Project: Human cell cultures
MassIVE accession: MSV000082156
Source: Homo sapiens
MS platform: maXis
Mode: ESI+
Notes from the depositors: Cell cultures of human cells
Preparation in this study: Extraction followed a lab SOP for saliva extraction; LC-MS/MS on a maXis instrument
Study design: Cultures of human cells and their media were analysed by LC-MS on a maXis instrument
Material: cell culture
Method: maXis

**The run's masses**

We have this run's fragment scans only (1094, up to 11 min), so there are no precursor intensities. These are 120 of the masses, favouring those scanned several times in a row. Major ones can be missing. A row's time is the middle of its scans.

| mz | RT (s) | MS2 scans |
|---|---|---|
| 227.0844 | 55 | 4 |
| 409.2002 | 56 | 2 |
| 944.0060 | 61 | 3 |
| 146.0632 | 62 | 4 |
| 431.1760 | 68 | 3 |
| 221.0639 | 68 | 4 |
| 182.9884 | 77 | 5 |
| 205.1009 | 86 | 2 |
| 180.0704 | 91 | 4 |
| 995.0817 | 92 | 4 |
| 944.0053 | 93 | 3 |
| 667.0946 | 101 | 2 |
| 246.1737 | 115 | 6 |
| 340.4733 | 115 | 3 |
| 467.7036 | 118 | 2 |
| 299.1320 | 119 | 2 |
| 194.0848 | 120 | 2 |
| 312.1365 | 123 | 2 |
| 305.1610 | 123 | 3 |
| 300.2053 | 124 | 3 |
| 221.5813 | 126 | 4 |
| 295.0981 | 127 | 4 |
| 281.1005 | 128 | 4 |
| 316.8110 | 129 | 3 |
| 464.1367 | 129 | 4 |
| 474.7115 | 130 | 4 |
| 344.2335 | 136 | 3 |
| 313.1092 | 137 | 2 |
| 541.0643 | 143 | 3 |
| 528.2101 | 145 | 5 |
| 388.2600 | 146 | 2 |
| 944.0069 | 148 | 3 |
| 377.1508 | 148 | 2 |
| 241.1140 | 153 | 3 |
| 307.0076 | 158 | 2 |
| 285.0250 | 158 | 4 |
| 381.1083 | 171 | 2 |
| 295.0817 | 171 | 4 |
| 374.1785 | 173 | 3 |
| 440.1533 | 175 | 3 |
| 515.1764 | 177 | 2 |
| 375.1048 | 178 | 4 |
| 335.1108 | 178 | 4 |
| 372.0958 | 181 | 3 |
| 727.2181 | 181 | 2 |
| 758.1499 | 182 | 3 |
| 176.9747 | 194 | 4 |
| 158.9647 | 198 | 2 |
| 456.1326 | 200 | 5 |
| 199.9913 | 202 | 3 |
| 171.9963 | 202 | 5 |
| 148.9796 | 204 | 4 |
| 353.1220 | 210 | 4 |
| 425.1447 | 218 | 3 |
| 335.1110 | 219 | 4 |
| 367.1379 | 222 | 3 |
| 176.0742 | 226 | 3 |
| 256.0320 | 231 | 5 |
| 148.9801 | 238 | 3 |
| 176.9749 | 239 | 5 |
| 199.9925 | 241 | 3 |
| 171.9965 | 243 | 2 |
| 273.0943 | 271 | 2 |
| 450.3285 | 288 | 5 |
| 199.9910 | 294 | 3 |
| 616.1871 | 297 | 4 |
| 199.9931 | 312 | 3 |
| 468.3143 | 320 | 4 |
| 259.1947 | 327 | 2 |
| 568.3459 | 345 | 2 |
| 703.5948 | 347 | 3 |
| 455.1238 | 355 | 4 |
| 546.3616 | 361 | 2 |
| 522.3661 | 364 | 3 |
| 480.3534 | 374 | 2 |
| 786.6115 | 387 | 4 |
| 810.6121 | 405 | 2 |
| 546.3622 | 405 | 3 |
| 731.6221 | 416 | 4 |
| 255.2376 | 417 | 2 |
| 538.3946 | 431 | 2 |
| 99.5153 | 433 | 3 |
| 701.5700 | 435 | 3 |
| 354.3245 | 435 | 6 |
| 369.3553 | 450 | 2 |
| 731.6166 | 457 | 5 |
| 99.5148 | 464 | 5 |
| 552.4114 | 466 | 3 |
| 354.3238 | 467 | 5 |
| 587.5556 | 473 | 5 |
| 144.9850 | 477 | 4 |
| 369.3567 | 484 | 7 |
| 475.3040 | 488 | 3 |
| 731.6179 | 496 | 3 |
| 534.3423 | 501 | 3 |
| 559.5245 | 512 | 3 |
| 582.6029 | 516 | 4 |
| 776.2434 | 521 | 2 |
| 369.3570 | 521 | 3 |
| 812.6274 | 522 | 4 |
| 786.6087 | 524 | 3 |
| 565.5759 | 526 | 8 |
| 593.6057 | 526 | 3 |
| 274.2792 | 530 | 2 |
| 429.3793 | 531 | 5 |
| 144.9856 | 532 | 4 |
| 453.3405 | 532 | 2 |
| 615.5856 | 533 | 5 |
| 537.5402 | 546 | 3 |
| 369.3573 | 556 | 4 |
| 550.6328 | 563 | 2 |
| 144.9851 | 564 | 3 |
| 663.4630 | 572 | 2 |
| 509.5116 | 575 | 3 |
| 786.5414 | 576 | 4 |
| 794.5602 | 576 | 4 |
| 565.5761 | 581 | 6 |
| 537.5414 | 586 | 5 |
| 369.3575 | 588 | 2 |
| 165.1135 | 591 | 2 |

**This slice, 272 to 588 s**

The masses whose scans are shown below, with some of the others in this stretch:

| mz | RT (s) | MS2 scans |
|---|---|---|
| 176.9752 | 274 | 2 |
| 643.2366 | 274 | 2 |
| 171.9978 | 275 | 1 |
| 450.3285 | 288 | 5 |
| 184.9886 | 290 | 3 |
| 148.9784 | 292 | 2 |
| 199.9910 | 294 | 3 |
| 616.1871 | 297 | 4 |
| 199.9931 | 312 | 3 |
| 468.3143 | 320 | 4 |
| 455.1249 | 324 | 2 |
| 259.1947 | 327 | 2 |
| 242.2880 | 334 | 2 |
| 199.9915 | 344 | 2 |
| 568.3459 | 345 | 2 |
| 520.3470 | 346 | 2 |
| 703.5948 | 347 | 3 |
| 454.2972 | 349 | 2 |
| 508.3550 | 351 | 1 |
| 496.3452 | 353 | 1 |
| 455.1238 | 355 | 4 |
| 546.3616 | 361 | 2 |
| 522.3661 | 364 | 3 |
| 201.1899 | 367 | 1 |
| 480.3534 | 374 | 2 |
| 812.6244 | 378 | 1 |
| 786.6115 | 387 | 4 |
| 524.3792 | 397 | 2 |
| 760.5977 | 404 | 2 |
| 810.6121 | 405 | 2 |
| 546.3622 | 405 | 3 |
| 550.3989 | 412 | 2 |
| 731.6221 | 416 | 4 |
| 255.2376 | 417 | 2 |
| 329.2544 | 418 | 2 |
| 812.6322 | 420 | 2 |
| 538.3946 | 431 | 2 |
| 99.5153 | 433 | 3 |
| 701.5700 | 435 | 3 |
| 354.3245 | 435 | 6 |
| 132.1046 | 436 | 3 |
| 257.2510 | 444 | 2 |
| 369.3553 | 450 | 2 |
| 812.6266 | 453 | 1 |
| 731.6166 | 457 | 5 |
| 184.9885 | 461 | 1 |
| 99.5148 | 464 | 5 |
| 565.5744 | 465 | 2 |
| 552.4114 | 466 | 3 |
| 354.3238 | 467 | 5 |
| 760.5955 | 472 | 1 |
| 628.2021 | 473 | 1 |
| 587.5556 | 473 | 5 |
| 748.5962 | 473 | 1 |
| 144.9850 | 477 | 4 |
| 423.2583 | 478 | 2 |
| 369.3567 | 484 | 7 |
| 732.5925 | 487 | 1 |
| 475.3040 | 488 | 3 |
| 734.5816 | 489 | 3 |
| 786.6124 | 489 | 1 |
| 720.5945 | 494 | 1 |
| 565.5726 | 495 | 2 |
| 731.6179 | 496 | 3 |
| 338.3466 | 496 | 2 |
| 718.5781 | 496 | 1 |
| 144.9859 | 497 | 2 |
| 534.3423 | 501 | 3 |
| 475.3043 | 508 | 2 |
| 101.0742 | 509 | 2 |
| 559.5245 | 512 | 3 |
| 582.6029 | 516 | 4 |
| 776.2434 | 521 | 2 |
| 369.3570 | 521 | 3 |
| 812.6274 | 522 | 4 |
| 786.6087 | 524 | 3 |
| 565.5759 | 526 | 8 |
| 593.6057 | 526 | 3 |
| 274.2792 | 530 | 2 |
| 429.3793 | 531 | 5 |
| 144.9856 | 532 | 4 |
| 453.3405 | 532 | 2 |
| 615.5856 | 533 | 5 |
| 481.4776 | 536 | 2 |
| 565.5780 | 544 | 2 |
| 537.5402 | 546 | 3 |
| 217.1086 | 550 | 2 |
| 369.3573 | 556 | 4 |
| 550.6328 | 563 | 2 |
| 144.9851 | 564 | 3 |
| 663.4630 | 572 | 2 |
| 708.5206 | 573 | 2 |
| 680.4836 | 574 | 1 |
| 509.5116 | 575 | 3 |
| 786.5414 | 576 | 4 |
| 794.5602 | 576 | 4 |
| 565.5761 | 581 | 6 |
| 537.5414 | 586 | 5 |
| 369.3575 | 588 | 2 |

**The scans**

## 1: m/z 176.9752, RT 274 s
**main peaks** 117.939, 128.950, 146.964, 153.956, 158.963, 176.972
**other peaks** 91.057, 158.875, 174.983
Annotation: Reads as inorganic or metal-containing ion. Estimated probability 0.80.

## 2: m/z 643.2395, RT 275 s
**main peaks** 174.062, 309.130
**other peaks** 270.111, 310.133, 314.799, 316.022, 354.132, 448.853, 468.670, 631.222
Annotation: No confident formula. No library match.

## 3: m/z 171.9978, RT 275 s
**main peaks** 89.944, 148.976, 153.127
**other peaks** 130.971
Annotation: Reads as inorganic or metal-containing ion. Estimated probability 0.80.

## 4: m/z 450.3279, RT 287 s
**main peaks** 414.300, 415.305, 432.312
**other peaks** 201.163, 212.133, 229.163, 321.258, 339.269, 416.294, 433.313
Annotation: Fragment formulas: 432.312 C26H42NO4+, 414.300 C26H40NO3+. Glycoursodeoxycholic acid, CC(CCC(=O)NCC(=O)O)C1CCC2C3C(O)CC4CC(O)CCC4(C)C3CCC12C or a close isomer (C26H43NO5, [M+H]+). Estimated probability 0.95.

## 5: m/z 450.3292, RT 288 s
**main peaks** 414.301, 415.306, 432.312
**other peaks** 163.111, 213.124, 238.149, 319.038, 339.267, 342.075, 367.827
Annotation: Glycoursodeoxycholic acid, CC(CCC(=O)NCC(=O)O)C1CCC2C3C(O)CC4CC(O)CCC4(C)C3CCC12C or a close isomer (C26H43NO5, [M+H]+). Estimated probability 0.93. Likely class: Steroids and steroid derivatives. This scan alone may not settle the call.

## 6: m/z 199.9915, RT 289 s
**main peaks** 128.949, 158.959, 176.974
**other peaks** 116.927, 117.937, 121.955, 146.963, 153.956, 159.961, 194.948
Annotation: Reads as inorganic or metal-containing ion. Estimated probability 0.80.

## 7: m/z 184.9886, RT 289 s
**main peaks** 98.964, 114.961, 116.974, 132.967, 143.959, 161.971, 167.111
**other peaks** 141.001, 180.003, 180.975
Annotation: Reads as inorganic or metal-containing ion. This scan alone may not settle the call. Estimated probability 0.78.

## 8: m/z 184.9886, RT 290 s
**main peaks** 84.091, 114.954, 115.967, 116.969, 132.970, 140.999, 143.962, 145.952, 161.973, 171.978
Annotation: Reads as inorganic or metal-containing ion. Estimated probability 0.80.

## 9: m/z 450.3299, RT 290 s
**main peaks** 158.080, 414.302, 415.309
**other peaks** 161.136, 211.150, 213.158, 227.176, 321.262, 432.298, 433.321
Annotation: Glycoursodeoxycholic acid, CC(CCC(=O)NCC(=O)O)C1CCC2C3C(O)CC4CC(O)CCC4(C)C3CCC12C or a close isomer (C26H43NO5, [M+H]+). Estimated probability 0.93. Likely class: Steroids and steroid derivatives. This scan alone may not settle the call.

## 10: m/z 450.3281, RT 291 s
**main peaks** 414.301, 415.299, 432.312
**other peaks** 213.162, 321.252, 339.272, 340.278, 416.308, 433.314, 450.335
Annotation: Ion C26H44NO5+, likely [M+H]+ of C26H43NO5; structure open. Estimated probability 0.90. Likely class: Steroids and steroid derivatives.

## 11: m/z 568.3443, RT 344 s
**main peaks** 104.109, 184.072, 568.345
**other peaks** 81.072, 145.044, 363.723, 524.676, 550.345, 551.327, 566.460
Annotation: lysophosphatidylcholine; LPC 22:6; C30H50NO7P; [M+H]+. The chain is known only by its carbons and double bonds.

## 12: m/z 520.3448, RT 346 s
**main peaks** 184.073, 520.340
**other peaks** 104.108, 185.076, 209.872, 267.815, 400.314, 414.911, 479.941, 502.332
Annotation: Fragments are those of a lysophosphatidylcholine. Mass fits LPC 18:2, C26H50NO7P, as [M+H]+. Double-bond position and branching are not determined.

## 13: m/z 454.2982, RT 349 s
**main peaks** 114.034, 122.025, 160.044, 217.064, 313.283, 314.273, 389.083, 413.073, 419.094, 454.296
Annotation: Ion formula probably C21H45NO7P+. This scan alone may not settle the call.

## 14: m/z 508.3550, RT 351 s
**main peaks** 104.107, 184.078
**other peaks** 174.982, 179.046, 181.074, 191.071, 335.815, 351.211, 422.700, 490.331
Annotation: Low-mass fragments fit 104.107 C5H14NO+. Tentative formulas, best first: C29H51NO4P+, score 0.53. The first would be C29H50NO4P as [M+H]+. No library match.

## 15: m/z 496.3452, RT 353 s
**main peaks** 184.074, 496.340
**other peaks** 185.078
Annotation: The ion is C24H51NO7P+. Estimated probability 0.99. Likely class: Glycerophospholipids.

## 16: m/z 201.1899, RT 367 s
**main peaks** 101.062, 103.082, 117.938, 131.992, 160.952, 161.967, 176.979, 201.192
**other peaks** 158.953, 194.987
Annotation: No confident formula. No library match.

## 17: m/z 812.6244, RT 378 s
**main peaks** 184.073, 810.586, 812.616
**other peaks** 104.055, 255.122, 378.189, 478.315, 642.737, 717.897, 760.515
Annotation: Lipid: PC 38:3 (C46H86NO8P, [M+H]+). Only the total of carbons and double bonds is known.

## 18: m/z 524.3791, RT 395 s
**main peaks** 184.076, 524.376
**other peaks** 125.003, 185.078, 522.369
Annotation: The ion is C26H55NO7P+. Estimated probability 1.00. Likely class: Glycerophospholipids.

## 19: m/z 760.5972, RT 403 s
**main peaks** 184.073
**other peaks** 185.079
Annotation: Ion C42H83NO8P+, likely [M+H]+ of C42H82NO8P; structure open. Estimated probability 0.96. Likely class: Glycerophospholipids.

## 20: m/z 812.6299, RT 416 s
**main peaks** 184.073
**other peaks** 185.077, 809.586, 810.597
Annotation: Lipid PC 38:3 (C46H86NO8P, [M+H]+); chains and positions are not fixed. Estimated probability 0.96.

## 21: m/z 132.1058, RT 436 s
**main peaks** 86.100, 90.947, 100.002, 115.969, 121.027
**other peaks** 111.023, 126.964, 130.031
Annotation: Neutral losses: CH2O2 to 86.100. No confident formula. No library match.

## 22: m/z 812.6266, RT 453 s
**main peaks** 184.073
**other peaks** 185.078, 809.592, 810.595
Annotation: [M+H]+ of PC 38:3, C46H86NO8P (rule-based lipid annotation).

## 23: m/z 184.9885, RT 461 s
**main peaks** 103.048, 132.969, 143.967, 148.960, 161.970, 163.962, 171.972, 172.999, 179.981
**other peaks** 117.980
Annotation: Reads as inorganic or metal-containing ion. This scan alone may not settle the call. Estimated probability 0.77.

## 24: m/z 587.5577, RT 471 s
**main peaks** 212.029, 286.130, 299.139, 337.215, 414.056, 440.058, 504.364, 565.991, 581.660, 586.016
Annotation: Ion formula probably C36H72N2NaO2+. This ion alone may not settle the call.

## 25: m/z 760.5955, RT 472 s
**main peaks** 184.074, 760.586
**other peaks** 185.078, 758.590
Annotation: Ion C42H83NO8P+, likely [M+H]+ of C42H82NO8P; structure open. Estimated probability 0.98. Likely class: Glycerophospholipids.

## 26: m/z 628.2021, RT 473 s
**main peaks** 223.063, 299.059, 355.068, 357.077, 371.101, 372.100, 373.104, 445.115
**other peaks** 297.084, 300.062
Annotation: Tentative formulas, best first: C29H35NNaO13+, score 0.09. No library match.

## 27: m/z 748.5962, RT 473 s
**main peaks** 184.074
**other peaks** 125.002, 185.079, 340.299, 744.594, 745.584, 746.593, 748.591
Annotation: Ion C41H83NO8P+, likely [M+H]+ of C41H82NO8P; structure open. Estimated probability 0.94. Likely class: Glycerophospholipids.

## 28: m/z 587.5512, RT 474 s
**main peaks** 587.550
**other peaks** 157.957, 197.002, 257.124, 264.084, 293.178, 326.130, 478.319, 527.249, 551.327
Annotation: Ion formula probably C36H72N2NaO2+. This ion alone may not settle the call.

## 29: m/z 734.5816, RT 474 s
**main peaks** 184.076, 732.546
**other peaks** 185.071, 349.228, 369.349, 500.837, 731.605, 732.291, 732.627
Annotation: Ion formula probably C40H81NO8P+. Estimated probability 0.86. Likely class: Glycerophospholipids.

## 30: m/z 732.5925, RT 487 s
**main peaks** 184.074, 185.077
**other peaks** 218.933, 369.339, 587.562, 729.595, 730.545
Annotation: Level 3: PC O-33:1 | C41H82NO7P | [M+H]+.

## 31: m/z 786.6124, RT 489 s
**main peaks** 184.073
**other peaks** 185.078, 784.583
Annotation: The ion is C44H85NO8P+. Estimated probability 1.00. Likely class: Glycerophospholipids.

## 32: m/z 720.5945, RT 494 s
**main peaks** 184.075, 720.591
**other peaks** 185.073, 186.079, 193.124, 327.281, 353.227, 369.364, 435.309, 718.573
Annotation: Lipid: PC O-32:0 (C40H82NO7P, [M+H]+).

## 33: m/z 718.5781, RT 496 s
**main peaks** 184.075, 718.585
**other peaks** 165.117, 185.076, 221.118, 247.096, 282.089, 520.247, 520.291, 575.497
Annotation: Level 3: PC O-32:1 | C40H80NO7P | [M+H]+. Only the total of carbons and double bonds is known.

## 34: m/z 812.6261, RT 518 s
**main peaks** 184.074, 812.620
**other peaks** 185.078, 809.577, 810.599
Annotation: Lipid PC 38:3 (C46H86NO8P, [M+H]+); chains and positions are not fixed. Estimated probability 0.96.

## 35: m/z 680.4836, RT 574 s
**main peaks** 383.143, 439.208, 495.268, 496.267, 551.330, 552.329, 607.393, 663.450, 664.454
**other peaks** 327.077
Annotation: The ion is C42H67NO4P+. Estimated probability 0.94.

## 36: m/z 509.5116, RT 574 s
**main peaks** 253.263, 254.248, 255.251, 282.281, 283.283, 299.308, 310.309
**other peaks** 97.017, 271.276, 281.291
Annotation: Assigned ions: 310.309 C20H40NO+, 299.308 C18H39N2O+, 282.281 C18H36NO+, 271.276 C16H35N2O+, 254.248 C16H32NO+, 253.263 C16H33N2+. Ion C32H65N2O2+, likely [M+H]+ of C32H64N2O2; structure open. Estimated probability 0.92.
Candidates for C32H64N2O2 [M+H]+, with the chance of each: N-[2-(tetradecanoylamino)ethyl]hexadecanamide, CCCCCCCCCCCCCCCC(=O)NCCNC(=O)CCCCCCCCCCCCC (0.50) | not listed (0.50)

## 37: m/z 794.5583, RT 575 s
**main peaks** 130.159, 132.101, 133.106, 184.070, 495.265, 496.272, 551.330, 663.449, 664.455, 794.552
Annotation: Low-mass fragments fit 130.159 C8H20N+. No confident formula. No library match.

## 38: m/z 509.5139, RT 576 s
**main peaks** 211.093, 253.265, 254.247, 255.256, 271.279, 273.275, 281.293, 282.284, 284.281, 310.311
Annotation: Ion C32H65N2O2+, likely [M+H]+ of C32H64N2O2; structure open. Estimated probability 0.85. Likely class: Fatty Acyls. This scan alone may not settle the call.
Candidates for C32H64N2O2 [M+H]+, with the chance of each: N-[2-(tetradecanoylamino)ethyl]hexadecanamide, CCCCCCCCCCCCCCCC(=O)NCCNC(=O)CCCCCCCCCCCCC (0.41) | not listed (0.59)

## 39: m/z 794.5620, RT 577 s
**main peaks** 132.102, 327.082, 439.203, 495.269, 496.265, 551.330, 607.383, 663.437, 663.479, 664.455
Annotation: No confident formula. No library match.

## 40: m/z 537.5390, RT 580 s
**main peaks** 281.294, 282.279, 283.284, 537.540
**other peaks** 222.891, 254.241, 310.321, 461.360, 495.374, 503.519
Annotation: The ion is C34H69N2O2+. This scan alone may not settle the call.

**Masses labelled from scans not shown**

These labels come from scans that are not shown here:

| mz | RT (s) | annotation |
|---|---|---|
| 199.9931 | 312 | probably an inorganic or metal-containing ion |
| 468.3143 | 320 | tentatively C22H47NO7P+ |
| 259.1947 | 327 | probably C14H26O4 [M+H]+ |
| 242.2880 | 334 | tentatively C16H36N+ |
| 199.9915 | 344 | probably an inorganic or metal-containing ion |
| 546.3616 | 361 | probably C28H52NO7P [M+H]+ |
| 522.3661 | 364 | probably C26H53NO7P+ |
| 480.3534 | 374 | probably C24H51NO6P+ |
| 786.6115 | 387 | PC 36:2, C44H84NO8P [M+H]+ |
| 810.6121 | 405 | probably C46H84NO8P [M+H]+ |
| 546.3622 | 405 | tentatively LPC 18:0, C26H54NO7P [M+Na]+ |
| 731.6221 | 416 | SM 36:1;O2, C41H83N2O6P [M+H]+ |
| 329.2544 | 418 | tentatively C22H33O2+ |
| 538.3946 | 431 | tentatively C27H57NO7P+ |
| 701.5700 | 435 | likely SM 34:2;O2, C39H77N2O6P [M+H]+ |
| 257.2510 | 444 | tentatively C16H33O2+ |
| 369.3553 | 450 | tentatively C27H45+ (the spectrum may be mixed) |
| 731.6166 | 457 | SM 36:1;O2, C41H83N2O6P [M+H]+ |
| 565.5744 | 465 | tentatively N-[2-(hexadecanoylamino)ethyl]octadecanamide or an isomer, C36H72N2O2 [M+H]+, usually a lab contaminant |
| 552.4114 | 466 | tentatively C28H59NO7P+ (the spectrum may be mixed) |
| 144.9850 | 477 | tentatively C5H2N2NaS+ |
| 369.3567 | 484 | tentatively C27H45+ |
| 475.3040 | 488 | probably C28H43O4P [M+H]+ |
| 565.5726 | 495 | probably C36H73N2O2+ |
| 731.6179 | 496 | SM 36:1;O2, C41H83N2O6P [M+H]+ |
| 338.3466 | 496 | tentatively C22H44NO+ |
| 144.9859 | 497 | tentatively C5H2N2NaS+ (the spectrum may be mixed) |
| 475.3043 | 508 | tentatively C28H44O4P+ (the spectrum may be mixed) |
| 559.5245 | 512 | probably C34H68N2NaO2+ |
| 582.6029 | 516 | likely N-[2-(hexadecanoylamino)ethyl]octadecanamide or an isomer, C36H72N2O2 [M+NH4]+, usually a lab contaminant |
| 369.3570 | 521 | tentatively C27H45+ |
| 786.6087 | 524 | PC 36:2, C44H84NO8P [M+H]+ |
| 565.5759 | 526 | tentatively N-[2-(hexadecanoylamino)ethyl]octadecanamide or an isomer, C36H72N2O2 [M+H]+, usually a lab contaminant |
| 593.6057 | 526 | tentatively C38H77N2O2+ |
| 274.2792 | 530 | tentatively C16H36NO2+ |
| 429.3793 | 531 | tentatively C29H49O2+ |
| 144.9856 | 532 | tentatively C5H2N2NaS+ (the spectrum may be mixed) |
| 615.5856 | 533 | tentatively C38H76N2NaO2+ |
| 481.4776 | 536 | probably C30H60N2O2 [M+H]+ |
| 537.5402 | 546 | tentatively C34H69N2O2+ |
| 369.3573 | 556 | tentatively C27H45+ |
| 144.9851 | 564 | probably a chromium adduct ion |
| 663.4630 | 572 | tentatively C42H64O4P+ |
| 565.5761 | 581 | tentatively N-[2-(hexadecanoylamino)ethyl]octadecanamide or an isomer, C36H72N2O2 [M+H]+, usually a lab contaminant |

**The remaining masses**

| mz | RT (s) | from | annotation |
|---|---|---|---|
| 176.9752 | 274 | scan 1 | probably an inorganic or metal-containing ion |
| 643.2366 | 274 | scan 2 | not assigned |
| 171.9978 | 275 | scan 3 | probably an inorganic or metal-containing ion |
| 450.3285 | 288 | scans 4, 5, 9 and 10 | Glycoursodeoxycholic acid or an isomer, C26H43NO5 [M+H]+ |
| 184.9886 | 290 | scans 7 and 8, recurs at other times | probably an inorganic or metal-containing ion (perhaps background, or a peak's tail) |
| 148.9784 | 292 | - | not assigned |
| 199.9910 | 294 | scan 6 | probably an inorganic or metal-containing ion |
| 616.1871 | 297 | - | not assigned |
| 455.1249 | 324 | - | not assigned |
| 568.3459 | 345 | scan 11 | LPC 22:6, C30H50NO7P [M+H]+ |
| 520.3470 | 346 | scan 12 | LPC 18:2, C26H50NO7P [M+H]+ |
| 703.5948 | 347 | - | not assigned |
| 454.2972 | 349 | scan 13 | tentatively C21H45NO7P+ |
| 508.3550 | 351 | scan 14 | not assigned |
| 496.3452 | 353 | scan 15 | C24H51NO7P+ |
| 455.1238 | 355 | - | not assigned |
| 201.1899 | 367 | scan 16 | not assigned |
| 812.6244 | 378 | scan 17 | PC 38:3, C46H86NO8P [M+H]+ |
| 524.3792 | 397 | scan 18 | C26H55NO7P+ |
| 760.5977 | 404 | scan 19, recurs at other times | probably C42H82NO8P [M+H]+ (perhaps background, or a peak's tail) |
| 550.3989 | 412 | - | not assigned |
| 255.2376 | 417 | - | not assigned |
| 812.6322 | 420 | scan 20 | PC 38:3, C46H86NO8P [M+H]+ |
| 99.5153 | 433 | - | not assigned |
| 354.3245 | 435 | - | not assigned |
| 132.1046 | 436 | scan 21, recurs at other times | not assigned (perhaps background, or a peak's tail) |
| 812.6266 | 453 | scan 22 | PC 38:3, C46H86NO8P [M+H]+ |
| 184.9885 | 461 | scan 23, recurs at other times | probably an inorganic or metal-containing ion (perhaps background, or a peak's tail) |
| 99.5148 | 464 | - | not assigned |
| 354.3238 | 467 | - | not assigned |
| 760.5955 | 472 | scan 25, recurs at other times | probably C42H82NO8P [M+H]+ (perhaps background, or a peak's tail) |
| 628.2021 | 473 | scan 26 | not assigned |
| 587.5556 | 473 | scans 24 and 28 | tentatively C36H72N2NaO2+ |
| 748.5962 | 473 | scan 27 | probably C41H82NO8P [M+H]+ |
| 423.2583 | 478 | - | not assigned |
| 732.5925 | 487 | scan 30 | PC O-33:1, C41H82NO7P [M+H]+ |
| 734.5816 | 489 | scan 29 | tentatively C40H81NO8P+ |
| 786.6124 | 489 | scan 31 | C44H85NO8P+ |
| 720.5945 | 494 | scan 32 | PC O-32:0, C40H82NO7P [M+H]+ |
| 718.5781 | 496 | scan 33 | PC O-32:1, C40H80NO7P [M+H]+ |
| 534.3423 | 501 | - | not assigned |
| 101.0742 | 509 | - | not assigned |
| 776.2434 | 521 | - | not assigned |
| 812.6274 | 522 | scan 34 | PC 38:3, C46H86NO8P [M+H]+ |
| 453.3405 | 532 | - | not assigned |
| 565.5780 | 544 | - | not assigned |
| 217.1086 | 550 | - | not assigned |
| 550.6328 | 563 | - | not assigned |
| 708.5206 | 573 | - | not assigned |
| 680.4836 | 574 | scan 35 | C42H67NO4P+ |
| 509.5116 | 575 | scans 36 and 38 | probably C32H64N2O2 [M+H]+ |
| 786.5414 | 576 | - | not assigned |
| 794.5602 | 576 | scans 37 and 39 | not assigned |
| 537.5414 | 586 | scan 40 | probably C34H69N2O2+ |
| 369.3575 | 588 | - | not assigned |